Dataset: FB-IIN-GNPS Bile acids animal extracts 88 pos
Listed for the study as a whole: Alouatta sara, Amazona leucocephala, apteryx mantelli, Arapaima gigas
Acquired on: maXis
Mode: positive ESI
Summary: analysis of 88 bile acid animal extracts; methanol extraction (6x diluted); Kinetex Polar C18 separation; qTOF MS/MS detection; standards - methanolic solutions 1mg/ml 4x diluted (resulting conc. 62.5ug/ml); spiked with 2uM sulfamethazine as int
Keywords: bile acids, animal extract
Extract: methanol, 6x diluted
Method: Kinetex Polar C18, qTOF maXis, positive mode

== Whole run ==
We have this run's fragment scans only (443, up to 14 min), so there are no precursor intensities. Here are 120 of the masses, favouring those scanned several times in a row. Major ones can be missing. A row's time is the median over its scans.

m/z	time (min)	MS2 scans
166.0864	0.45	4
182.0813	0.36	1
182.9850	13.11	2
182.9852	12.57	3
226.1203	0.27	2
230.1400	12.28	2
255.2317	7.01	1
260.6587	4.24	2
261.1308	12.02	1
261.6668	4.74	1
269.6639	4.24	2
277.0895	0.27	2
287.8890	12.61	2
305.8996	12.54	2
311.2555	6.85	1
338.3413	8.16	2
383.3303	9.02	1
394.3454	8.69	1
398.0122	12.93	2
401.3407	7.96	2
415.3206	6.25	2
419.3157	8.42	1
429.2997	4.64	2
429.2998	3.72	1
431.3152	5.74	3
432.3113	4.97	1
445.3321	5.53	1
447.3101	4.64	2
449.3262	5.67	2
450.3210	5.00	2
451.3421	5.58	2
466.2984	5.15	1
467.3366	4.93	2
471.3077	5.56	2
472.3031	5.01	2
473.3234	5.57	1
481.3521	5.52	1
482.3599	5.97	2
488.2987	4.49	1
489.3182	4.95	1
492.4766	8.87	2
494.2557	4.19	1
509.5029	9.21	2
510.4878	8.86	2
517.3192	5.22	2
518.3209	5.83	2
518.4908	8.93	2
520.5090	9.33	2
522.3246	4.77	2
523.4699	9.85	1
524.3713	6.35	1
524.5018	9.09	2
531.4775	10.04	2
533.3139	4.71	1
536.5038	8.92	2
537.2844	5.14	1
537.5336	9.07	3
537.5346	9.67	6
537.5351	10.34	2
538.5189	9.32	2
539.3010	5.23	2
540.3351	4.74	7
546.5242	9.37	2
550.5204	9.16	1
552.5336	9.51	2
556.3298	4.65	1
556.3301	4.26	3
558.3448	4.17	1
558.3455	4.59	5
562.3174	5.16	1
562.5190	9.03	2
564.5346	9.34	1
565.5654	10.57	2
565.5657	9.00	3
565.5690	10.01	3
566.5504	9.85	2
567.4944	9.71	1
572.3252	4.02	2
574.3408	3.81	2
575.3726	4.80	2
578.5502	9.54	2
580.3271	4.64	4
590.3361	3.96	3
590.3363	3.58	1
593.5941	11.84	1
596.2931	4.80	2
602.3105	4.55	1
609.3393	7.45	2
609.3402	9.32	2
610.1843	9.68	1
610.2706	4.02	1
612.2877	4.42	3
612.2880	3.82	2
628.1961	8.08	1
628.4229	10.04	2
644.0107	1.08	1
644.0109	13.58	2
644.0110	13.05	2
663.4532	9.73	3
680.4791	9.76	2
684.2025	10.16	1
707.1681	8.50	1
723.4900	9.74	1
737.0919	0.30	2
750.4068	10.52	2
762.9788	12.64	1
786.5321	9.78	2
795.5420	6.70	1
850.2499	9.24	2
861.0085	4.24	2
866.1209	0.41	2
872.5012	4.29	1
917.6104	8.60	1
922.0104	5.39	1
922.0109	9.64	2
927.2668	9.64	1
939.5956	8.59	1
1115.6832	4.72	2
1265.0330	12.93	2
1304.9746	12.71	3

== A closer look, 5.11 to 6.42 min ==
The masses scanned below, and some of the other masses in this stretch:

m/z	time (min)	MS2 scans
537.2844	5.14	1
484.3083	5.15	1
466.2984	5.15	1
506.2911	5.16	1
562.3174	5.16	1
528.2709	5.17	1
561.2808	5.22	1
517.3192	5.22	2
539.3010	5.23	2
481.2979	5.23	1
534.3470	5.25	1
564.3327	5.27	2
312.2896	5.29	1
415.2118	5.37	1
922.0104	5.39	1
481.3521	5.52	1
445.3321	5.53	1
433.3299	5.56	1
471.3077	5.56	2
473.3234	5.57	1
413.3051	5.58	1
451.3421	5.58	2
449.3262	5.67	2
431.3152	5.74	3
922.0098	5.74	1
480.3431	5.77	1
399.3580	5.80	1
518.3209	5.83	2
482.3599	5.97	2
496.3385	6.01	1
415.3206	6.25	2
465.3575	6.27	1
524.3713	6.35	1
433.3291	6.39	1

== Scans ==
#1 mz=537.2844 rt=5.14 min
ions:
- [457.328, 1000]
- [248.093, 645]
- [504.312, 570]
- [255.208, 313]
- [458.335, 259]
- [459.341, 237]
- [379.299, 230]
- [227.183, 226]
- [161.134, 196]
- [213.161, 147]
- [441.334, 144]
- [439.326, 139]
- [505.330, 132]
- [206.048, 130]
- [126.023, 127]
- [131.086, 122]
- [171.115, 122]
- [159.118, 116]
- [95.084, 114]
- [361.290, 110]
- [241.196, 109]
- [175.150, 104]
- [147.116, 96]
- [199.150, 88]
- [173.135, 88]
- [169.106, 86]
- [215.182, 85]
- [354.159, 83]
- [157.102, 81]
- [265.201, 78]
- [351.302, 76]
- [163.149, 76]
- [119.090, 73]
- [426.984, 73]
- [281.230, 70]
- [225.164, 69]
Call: The ion is C27H46NaO7S+. This scan alone may not settle the call.

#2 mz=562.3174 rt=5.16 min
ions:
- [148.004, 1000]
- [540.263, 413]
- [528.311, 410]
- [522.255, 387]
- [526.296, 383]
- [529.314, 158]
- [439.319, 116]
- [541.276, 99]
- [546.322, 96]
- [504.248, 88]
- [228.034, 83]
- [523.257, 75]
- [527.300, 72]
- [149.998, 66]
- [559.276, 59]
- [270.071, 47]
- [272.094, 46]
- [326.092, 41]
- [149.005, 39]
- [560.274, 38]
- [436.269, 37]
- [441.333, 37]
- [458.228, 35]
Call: Ion formula probably C29H49NNaO6S+.
Assigned peaks:
148.004 C2H7NNaO3S+
149.998 C5H5NNaOS+
272.094 C12H18NO4S+
439.319 C27H44NaO3+

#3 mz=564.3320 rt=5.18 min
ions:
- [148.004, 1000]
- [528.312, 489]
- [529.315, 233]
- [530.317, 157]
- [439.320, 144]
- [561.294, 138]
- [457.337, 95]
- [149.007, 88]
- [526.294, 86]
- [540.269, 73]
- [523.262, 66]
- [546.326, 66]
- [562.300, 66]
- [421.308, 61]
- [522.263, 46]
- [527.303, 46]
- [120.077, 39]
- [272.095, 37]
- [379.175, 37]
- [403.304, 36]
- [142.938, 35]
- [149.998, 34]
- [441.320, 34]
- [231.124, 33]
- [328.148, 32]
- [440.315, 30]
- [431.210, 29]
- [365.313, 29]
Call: Likely formula C29H51NO6S ([M+Na]+, ion C29H51NNaO6S+). Likely class: Steroids and steroid derivatives. This scan alone may not settle the call.
Ranked candidates for C29H51NO6S [M+Na]+:
3alpha,7alpha-dihydroxy-5beta-cholestan-26-oyl taurine, CC(CCCC(C)C1CCC2C3C(O)CC4CC(O)CCC4(C)C3CCC12C)C(=O)NCCS(=O)(=O)O 29%
CC(CCCCCC(=O)NCCS(=O)(=O)O)C1CCC2C3CCC4CC(O)CCC4(C)C3CC(O)C12C (in silico) 3%
other 68%
Assigned peaks:
148.004 C2H7NNaO3S+
439.320 C24H48NaO3S+

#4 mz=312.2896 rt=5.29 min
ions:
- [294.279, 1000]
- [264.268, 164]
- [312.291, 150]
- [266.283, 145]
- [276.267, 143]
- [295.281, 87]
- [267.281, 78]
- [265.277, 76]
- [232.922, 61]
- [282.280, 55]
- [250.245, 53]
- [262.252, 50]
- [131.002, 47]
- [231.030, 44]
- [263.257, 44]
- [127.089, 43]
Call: Mass differences fit H2O to 294.279. Formula candidates: C19H38NO2+, score 0.92. If right, neutral C19H37NO2, [M+H]+. Under C19H38NO2+: assigned product ions: 294.279 C19H36NO+, 282.280 C18H36NO+, 264.268 C18H34N+, 262.252 C18H32N+.

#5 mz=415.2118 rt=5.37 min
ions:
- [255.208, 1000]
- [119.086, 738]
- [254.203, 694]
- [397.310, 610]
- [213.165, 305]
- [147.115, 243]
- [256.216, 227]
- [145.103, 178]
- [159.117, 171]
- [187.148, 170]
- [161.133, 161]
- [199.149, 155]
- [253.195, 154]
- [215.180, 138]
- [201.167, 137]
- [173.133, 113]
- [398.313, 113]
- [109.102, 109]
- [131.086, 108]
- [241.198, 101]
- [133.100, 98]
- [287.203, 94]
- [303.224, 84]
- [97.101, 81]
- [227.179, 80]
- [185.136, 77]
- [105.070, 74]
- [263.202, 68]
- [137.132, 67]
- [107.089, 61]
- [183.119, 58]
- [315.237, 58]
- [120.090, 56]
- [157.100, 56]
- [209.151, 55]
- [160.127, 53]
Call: Ion formula probably C24H31O6+.

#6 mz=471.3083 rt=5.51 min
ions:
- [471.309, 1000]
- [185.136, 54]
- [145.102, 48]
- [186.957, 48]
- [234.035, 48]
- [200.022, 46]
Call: The ion is C27H44NaO5+. Another ion of the same compound would help confirm this.

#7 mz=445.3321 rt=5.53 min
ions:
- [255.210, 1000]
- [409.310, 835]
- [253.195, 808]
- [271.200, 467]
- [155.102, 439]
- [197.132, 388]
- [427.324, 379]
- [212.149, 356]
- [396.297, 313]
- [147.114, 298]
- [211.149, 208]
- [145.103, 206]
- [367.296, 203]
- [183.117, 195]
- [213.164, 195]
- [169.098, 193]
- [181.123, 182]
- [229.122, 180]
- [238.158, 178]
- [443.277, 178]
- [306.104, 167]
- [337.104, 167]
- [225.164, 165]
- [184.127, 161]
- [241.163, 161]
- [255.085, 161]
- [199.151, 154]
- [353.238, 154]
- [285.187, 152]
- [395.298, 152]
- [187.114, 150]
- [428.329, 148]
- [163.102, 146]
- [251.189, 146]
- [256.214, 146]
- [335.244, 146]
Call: Formula candidates: C28H45O4+, score 0.55. Under C28H45O4+: fragments: 409.310 C28H41O2+, 255.210 C19H27+, 253.195 C19H25+, 229.122 C15H17O2+, 225.164 C17H21+, 213.164 C16H21+, 197.132 C15H17+, 183.117 C14H15+.

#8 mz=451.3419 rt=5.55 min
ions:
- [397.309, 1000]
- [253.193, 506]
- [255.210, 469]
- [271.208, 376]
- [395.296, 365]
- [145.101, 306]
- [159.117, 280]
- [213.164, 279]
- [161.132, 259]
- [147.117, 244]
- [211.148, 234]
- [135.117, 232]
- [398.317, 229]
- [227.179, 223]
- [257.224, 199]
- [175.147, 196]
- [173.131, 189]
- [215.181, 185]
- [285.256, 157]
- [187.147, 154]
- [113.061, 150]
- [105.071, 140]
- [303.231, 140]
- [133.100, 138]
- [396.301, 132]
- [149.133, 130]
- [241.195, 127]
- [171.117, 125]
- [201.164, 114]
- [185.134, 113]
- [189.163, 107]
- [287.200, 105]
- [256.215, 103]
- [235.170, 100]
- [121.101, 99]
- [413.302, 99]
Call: Likely formula C27H46O5 ([M+H]+, ion C27H47O5+).
Assigned peaks:
105.071 C8H9+
121.101 C9H13+
135.117 C10H15+
145.101 C11H13+
147.117 C11H15+
149.133 C11H17+
159.117 C12H15+
161.132 C12H17+
171.117 C13H15+
189.163 C14H21+
201.164 C15H21+
211.148 C16H19+
213.164 C16H21+
227.179 C17H23+
235.170 C15H23O2+
241.195 C18H25+
303.231 C20H31O2+
397.309 C27H41O2+ (3 H2O lost)
398.317 C27H42O2+•

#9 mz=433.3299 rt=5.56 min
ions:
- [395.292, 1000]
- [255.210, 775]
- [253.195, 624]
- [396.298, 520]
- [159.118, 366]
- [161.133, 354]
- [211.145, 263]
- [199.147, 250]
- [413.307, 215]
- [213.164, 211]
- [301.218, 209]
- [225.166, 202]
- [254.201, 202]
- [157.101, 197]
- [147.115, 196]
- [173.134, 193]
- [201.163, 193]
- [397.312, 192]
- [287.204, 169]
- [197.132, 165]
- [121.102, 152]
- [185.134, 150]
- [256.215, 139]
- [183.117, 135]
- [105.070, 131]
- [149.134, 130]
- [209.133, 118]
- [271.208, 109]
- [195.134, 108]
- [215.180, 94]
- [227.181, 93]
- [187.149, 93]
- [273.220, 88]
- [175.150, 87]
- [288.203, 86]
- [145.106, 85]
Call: The ion is C27H45O4+.

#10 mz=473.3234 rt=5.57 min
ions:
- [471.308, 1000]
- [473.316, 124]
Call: Elutes with scan 8, and the two masses fit one molecule, C27H46O5, as [M+H]+ there and [M+Na]+ here. The ion is then C27H46NaO5+.

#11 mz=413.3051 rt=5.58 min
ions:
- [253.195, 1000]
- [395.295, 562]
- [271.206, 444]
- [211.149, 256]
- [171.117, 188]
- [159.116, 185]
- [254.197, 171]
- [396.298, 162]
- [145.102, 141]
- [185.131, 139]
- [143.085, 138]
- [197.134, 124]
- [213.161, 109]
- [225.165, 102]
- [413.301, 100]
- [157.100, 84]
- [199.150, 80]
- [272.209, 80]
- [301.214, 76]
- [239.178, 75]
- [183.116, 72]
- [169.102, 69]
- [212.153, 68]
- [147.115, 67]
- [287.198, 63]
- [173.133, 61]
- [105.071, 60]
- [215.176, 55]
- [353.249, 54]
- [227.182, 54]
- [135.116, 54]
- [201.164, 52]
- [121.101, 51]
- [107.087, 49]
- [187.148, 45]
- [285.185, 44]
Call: Likely formula C27H44O5 ([M+H-2H2O]+, ion C27H41O3+).
Assigned peaks:
121.101 C9H13+
135.116 C10H15+
143.085 C11H11+
145.102 C11H13+
159.116 C12H15+
169.102 C13H13+
171.117 C13H15+
173.133 C13H17+
183.116 C14H15+
187.148 C14H19+
201.164 C15H21+
211.149 C16H19+
225.165 C17H21+
253.195 C19H25+
271.206 C19H27O+
285.185 C19H25O2+
353.249 C24H33O2+ (C3H8O lost)
395.295 C27H39O2+ (H2O lost)
413.301 C27H41O3+ (precursor)

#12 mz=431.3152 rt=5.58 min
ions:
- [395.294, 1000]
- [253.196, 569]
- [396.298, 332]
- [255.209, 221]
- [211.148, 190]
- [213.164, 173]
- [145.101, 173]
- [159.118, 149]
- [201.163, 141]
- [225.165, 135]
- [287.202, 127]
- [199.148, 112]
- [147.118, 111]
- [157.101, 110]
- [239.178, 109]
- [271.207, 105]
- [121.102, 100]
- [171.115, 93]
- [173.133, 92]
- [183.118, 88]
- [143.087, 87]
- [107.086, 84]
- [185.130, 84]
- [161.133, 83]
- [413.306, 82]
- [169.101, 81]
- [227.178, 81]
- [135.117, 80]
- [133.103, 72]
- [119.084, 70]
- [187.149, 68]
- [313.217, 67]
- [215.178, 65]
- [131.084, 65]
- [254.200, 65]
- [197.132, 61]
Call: Likely formula C27H46O6 ([M+H-2H2O]+, ion C27H43O4+).
Assigned peaks:
107.086 C8H11+
121.102 C9H13+
135.117 C10H15+
145.101 C11H13+
157.101 C12H13+
159.118 C12H15+
161.133 C12H17+
169.101 C13H13+
173.133 C13H17+
187.149 C14H19+
197.132 C15H17+
199.148 C15H19+
201.163 C15H21+
211.148 C16H19+
213.164 C16H21+
225.165 C17H21+
253.196 C19H25+
395.294 C27H39O2+ (2 H2O lost)
413.306 C27H41O3+ (H2O lost)

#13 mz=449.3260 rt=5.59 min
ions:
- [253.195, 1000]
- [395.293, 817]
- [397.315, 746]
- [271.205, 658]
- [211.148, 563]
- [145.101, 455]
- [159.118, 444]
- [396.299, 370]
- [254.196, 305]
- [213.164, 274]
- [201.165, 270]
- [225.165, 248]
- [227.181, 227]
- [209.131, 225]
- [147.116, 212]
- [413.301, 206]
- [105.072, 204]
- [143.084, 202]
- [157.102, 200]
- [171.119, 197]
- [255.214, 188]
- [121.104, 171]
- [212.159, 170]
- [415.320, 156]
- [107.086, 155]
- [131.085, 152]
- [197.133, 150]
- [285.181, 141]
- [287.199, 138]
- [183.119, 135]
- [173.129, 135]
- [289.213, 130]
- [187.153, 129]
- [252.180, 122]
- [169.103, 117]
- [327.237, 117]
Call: The ion is C27H45O5+.

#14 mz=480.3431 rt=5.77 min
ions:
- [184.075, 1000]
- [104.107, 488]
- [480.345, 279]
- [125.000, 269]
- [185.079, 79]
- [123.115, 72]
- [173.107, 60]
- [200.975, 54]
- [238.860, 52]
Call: Fragments with one fitting formula: 173.107 C11H13N2+, 104.107 C5H14NO+.

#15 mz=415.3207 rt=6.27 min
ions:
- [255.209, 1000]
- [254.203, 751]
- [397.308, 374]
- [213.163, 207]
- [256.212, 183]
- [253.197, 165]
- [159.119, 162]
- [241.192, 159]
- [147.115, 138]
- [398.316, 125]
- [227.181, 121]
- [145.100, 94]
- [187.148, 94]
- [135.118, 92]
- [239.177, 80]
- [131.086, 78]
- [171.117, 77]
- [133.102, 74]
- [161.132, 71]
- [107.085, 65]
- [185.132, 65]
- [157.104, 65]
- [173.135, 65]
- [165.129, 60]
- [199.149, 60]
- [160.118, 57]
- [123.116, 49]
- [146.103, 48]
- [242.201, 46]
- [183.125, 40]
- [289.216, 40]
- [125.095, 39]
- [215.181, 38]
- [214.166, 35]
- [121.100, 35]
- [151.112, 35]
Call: Fragments with one fitting formula: 171.117 C13H15+, 131.086 C10H11+.

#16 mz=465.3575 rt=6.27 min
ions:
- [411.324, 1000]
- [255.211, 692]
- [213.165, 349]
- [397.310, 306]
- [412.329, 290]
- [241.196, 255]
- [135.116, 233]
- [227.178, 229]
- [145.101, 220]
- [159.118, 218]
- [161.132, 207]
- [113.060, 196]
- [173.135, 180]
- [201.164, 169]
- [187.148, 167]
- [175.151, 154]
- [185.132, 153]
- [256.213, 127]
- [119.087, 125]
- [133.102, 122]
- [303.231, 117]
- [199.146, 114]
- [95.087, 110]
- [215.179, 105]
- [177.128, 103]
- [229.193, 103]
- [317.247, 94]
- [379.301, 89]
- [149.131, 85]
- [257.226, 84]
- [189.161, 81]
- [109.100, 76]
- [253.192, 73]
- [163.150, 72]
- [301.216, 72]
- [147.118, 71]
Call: Likely formula C28H48O5 ([M+H]+, ion C28H49O5+).
Ranked candidates for C28H48O5 [M+H]+:
CC(CCCC(C)C1CCC2C3C(O)CC4CC(O)CCC4(C)C3CC(O)C12C)CC(=O)O 7%
CC(CCC(C)C1CCC2C3C(O)CC4CC(O)CCC4(C)C3CC(O)C12C)C(C)C(=O)O 5%
CCCCC1(O)CC2CC(O)CCC2(C)C2CC(O)C3(C)C(C(C)CCC(=O)O)CCC3C21 3%
other 85%
Assigned peaks:
113.060 C6H9O2+
133.102 C10H13+
135.116 C10H15+
145.101 C11H13+
161.132 C12H17+
177.128 C12H17O+
185.132 C14H17+
187.148 C14H19+
201.164 C15H21+
213.165 C16H21+
215.179 C16H23+
241.196 C18H25+
255.211 C19H27+
257.226 C19H29+
303.231 C20H31O2+
317.247 C21H33O2+
379.301 C27H39O+
397.310 C27H41O2+

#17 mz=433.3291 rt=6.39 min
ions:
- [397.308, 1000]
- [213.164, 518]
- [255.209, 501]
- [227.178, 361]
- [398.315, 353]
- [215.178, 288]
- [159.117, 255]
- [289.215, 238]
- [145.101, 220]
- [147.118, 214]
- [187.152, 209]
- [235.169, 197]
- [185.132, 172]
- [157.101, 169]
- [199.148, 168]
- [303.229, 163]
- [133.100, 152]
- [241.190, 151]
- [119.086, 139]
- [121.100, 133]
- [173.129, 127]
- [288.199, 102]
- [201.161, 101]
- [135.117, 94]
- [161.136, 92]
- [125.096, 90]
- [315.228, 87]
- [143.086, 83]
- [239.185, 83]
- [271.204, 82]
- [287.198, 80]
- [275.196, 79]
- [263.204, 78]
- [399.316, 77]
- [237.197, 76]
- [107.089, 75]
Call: Mass differences fit 2 H2O to 397.308. Fragments with one fitting formula: 173.129 C8H17N2O2+, 159.117 C12H15+, 157.101 C12H13+, 135.117 C10H15+, 125.096 C8H13O+, 119.086 C9H11+.

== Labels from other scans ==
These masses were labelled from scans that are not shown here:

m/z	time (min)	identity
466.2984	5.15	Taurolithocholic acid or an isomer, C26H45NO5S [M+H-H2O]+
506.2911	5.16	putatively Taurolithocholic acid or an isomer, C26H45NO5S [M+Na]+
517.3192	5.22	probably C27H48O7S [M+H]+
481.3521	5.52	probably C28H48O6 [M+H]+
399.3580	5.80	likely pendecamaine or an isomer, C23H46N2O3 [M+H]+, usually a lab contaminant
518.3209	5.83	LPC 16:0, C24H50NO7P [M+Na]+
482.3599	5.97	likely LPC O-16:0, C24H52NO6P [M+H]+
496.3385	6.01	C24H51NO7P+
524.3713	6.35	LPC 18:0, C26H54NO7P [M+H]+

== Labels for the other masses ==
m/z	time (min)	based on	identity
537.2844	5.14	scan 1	probably C27H46NaO7S+
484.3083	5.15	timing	probably [M+H]+ of the molecule that gives 506.2911 (putatively Taurolithocholic acid or an isomer)
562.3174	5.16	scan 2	tentatively C29H49NNaO6S+
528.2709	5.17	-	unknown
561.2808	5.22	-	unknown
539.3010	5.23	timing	probably [M+Na]+ of the molecule that gives 517.3192 (C27H48O7S)
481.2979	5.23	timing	probably [M+H-2H2O]+ of the molecule that gives 517.3192 (C27H48O7S)
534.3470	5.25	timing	probably [M+NH4]+ of the molecule that gives 517.3192 (C27H48O7S)
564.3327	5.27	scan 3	probably C29H51NO6S [M+Na]+
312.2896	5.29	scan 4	unknown
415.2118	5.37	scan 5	tentatively C24H31O6+
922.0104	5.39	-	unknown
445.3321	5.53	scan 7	unknown
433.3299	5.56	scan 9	probably C27H45O4+
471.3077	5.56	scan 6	probably C27H44NaO5+
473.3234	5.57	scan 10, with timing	probably [M+Na]+ of the molecule that gives 451.3421 (C27H46O5)
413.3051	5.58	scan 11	probably C27H44O5 [M+H-2H2O]+
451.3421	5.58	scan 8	probably C27H46O5 [M+H]+
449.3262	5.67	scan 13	probably C27H45O5+
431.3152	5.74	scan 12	probably C27H46O6 [M+H-2H2O]+
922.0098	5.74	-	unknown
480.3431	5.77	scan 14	unknown
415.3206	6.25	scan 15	unknown
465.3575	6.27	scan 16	probably C28H48O5 [M+H]+
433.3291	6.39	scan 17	unknown

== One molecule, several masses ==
- At 5.16 min, 2 masses probably come from one molecule, putatively Taurolithocholic acid or an isomer (C26H45NO5S): 506.2911 [M+Na]+ and 484.3083 [M+H]+.
- At 5.22 min, 4 masses probably come from one molecule, C27H48O7S: 517.3192 [M+H]+, 539.3010 [M+Na]+, 534.3470 [M+NH4]+ and 481.2979 [M+H-2H2O]+.
- At 5.58 min, 2 masses probably come from one molecule, C27H46O5: 451.3421 [M+H]+ and 473.3234 [M+Na]+.